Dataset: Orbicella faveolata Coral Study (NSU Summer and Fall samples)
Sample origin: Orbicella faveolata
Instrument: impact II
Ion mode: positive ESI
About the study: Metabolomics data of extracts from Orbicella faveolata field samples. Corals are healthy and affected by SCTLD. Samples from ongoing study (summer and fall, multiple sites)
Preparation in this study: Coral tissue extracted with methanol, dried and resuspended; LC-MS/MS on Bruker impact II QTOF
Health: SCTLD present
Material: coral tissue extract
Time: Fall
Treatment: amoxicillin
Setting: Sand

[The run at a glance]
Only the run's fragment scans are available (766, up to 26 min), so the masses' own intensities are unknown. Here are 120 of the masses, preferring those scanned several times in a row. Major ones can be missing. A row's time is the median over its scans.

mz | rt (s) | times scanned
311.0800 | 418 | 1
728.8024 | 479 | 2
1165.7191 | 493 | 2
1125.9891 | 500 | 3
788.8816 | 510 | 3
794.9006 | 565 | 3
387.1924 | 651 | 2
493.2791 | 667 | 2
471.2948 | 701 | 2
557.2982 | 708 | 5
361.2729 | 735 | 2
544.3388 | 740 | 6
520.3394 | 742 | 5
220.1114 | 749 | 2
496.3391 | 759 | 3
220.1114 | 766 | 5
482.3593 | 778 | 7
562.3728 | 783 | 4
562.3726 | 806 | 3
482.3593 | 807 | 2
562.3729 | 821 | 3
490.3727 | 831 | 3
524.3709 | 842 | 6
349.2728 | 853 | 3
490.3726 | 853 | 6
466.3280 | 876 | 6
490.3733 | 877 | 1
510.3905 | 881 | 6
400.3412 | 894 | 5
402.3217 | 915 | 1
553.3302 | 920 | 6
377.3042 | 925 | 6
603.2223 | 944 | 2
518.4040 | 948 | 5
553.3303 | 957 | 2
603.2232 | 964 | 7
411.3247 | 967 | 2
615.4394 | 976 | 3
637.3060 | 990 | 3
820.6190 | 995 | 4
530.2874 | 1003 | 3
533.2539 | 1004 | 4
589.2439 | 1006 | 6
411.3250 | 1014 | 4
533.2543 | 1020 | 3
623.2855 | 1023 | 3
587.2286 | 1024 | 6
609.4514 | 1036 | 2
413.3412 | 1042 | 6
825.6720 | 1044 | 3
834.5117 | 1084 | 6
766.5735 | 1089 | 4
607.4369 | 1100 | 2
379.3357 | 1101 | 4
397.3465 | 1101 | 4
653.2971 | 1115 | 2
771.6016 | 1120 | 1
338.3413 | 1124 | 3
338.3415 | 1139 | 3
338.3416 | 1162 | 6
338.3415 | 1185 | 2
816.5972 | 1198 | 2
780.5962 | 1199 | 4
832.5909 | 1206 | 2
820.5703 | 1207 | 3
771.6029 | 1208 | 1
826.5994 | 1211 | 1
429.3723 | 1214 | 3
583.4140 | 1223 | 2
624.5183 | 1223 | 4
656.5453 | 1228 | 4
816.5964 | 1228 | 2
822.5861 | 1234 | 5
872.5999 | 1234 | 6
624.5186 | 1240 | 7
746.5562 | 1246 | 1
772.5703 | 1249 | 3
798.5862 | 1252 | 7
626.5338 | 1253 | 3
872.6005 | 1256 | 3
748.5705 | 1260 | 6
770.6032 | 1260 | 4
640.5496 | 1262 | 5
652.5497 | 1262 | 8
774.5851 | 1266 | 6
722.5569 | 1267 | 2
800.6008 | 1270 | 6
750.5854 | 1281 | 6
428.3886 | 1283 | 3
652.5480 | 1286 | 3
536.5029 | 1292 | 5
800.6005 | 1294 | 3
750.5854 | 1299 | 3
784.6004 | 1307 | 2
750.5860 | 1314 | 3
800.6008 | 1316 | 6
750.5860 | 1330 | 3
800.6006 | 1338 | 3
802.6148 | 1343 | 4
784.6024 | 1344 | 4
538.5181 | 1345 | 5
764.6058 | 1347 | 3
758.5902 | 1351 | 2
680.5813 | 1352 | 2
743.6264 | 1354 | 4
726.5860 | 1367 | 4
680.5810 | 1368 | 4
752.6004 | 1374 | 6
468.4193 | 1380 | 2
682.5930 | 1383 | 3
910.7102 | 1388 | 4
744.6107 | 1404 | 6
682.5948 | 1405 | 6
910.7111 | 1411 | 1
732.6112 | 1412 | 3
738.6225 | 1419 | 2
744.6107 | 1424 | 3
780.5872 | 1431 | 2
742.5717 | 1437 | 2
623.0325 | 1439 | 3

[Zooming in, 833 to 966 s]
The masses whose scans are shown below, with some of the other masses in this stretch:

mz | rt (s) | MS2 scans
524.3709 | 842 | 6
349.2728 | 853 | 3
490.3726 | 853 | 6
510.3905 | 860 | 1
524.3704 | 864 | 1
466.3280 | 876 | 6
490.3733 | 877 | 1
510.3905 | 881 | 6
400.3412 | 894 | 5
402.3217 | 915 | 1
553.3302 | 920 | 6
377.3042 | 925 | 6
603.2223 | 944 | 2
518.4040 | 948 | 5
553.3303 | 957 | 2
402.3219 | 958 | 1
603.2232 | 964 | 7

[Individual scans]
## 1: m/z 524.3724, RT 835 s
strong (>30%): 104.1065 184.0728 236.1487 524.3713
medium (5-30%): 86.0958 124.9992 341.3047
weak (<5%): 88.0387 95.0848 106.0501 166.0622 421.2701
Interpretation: [M+H]+ of LPC 18:0, C26H54NO7P (rule-based lipid annotation). The spectrum gives chain length, not branching or attachment site.

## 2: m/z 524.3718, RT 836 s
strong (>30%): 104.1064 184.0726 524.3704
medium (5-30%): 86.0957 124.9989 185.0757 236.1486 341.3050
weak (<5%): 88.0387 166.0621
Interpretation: Fragment formulas: 341.3050 C21H41O3+, 124.9989 C2H6O4P+, 104.1064 C5H14NO+, 86.0957 C5H12N+. [M+H]+ of LPC 18:0, C26H54NO7P (rule-based lipid annotation).

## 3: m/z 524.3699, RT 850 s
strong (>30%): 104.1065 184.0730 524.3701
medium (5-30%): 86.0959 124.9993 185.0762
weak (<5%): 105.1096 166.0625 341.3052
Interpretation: Assigned ions: 166.0625 C5H13NO3P+, 124.9993 C2H6O4P+, 104.1065 C5H14NO+, 86.0959 C5H12N+. Lipid: LPC 18:0 (C26H54NO7P, [M+H]+).

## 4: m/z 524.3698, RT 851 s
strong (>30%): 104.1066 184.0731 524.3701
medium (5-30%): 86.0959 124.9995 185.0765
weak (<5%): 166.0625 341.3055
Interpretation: Fragment formulas: 166.0625 C5H13NO3P+, 124.9995 C2H6O4P+, 104.1066 C5H14NO+, 86.0959 C5H12N+. [M+H]+ of LPC 18:0, C26H54NO7P (rule-based lipid annotation). The spectrum gives chain length, not branching or attachment site.

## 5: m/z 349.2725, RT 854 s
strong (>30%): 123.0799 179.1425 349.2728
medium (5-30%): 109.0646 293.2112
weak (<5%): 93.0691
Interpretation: The ion is C22H37O3+.

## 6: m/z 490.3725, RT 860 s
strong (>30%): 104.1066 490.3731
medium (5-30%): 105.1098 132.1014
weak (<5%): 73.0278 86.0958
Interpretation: Fragments: 132.1014 C6H14NO2+, 104.1066 C5H14NO+. Likely LDGCC 16:0, CCCCCCCCCCCCCCCC(=O)OCC(O)COC(OCC[N+](C)(C)C)C(=O)[O-] or a close isomer (C26H51NO7, [M+H]+).

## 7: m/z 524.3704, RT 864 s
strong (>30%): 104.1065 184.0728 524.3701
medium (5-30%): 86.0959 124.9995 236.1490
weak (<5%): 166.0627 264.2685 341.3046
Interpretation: Assigned product ions: 341.3046 C21H41O3+, 264.2685 C18H34N+, 166.0627 C5H13NO3P+, 124.9995 C2H6O4P+, 104.1065 C5H14NO+, 86.0959 C5H12N+. Lipid: LPC 18:0 (C26H54NO7P, [M+H]+).

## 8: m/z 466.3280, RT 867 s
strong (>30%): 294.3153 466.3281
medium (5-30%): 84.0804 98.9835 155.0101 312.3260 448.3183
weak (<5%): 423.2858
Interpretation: C23H49NO6P+; most likely C23H48NO6P as [M+H]+. No structure assigned.

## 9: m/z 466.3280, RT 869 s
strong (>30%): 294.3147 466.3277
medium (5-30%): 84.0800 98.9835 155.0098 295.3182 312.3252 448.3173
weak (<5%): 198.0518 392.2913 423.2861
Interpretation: Assigned product ions: 312.3252 C20H42NO+, 294.3147 C20H40N+, 155.0098 C3H8O5P+, 84.0800 C5H10N+. C23H49NO6P+; most likely C23H48NO6P as [M+H]+. No structure assigned.
Ranked candidates for C23H48NO6P [M+H]+:
0.09 CCCCCCCCC=CCCCCCCCCNCCOP(=O)(O)OCC(O)CO (in silico)
0.91 none of these

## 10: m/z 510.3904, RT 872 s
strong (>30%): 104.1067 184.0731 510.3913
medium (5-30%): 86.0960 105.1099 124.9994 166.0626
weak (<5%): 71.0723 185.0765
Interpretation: LPC O-18:0, C26H56NO6P, [M+H]+ (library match).

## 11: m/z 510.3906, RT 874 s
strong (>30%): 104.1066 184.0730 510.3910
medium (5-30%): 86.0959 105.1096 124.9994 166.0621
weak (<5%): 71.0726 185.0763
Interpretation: C26H56NO6P, seen as [M+H]+: LPC O-18:0.

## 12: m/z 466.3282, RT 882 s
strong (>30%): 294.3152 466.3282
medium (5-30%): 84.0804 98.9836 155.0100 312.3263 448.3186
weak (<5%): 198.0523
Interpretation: C23H49NO6P+; most likely C23H48NO6P as [M+H]+. No structure assigned. Class: Glycerophospholipids.

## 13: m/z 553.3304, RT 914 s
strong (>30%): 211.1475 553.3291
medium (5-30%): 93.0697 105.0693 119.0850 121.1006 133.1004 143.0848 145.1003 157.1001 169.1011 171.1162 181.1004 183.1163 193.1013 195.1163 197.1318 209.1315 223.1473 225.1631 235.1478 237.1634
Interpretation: Ranked ion formulas (unconfirmed): C37H45O4+, score 0.78. If right, neutral C37H44O4, [M+H]+. Assuming C37H45O4+: fragment formulas: 211.1475 C16H19+, 121.1006 C9H13+. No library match.

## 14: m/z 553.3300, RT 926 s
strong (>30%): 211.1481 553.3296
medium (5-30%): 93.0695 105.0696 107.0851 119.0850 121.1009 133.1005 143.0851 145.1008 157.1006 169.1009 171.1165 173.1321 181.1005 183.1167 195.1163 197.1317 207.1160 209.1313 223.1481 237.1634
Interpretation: By mass alone: 169.1009 C13H13+, 157.1006 C12H13+, 133.1005 C10H13+, 121.1009 C9H13+, 105.0696 C8H9+. Ranked ion formulas (unconfirmed): C37H45O4+, score 0.78. If right, neutral C37H44O4, [M+H]+. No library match.

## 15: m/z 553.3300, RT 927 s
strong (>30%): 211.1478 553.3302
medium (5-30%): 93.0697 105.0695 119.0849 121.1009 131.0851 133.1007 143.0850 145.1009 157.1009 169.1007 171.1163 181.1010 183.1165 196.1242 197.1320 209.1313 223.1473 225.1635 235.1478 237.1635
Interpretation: By mass alone: 157.1009 C12H13+, 133.1007 C10H13+, 121.1009 C9H13+, 119.0849 C9H11+, 105.0695 C8H9+. Ranked ion formulas (unconfirmed): C37H45O4+, score 0.77. If right, neutral C37H44O4, [M+H]+. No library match.

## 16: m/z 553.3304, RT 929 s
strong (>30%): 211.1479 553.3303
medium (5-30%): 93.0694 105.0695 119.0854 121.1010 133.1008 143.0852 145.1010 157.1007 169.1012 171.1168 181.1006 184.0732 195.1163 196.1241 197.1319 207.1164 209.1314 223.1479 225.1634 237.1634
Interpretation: By mass alone: 157.1007 C12H13+, 133.1008 C10H13+, 121.1010 C9H13+, 119.0854 C9H11+, 105.0695 C8H9+. Ranked ion formulas (unconfirmed): C37H45O4+, score 0.77. If right, neutral C37H44O4, [M+H]+. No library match.

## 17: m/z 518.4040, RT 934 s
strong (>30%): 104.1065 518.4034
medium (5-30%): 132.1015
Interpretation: Assigned product ions: 132.1015 C6H14NO2+, 104.1065 C5H14NO+. [M+H]+ of C28H55NO7; a weak lead is LDGCC 18:0, CCCCCCCCCCCCCCCCCC(=O)OCC(O)COC(OCC[N+](C)(C)C)C(=O)[O-] or something close to it.

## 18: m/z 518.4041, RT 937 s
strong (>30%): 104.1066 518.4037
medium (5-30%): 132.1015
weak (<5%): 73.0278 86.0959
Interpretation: Best ion formula, uncertain: C28H56NO7+.
Ranked candidates for C28H55NO7 [M+H]+:
0.33 LDGCC 18:0, CCCCCCCCCCCCCCCCCC(=O)OCC(O)COC(OCC[N+](C)(C)C)C(=O)[O-]
0.67 none of these

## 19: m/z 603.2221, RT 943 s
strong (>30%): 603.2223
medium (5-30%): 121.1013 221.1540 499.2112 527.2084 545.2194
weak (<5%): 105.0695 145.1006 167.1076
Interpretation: By mass alone: 145.1006 C11H13+, 121.1013 C9H13+, 105.0695 C8H9+. Formula: undetermined. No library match.

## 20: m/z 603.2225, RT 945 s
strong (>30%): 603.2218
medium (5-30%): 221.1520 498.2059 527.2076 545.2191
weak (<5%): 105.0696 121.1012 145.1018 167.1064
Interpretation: By mass alone: 121.1012 C9H13+, 105.0696 C8H9+. Formula: undetermined. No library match.

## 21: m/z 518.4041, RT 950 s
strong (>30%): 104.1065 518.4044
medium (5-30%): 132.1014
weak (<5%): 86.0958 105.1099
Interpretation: Fragments: 132.1014 C6H14NO2+, 104.1065 C5H14NO+. [M+H]+ of C28H55NO7; a weak lead is LDGCC 18:0, CCCCCCCCCCCCCCCCCC(=O)OCC(O)COC(OCC[N+](C)(C)C)C(=O)[O-] or something close to it.

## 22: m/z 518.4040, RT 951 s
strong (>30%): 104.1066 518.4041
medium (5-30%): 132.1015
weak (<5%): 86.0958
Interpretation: Fragments: 132.1015 C6H14NO2+, 104.1066 C5H14NO+, 86.0958 C5H12N+. [M+H]+ of C28H55NO7; a weak lead is LDGCC 18:0, CCCCCCCCCCCCCCCCCC(=O)OCC(O)COC(OCC[N+](C)(C)C)C(=O)[O-] or something close to it.

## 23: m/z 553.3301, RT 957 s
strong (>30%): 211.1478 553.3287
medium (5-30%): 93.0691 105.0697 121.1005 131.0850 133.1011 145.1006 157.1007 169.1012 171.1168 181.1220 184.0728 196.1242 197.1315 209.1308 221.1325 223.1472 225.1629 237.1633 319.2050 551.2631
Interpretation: By mass alone: 171.1168 C13H15+, 169.1012 C13H13+, 157.1007 C12H13+, 133.1011 C10H13+, 121.1005 C9H13+. Ranked ion formulas (unconfirmed): C37H45O4+, score 0.52. If right, neutral C37H44O4, [M+H]+. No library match.

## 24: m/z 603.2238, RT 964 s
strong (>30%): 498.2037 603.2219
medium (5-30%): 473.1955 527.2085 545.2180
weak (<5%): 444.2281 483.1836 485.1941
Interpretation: Ranked ion formulas (unconfirmed): C31H39O10S+, score 0.09. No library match.

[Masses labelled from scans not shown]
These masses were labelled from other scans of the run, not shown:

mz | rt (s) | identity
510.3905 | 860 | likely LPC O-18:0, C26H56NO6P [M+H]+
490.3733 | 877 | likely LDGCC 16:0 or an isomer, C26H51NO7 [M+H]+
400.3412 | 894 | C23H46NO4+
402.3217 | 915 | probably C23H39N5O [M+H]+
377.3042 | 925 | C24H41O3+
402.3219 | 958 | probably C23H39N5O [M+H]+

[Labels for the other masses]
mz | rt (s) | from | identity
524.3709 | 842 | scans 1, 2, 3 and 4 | LPC 18:0, C26H54NO7P [M+H]+
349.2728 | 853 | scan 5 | C22H37O3+
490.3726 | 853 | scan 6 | likely LDGCC 16:0 or an isomer, C26H51NO7 [M+H]+
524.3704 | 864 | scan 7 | LPC 18:0, C26H54NO7P [M+H]+
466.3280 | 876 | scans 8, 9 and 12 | probably C23H48NO6P [M+H]+
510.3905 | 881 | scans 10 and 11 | putatively LPC O-18:0, C26H56NO6P [M+H]+
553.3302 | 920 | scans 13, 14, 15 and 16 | unknown
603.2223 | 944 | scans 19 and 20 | unknown
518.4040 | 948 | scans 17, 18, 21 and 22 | tentatively LDGCC 18:0 or an isomer, C28H55NO7 [M+H]+
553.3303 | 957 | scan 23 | unknown
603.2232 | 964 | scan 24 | unknown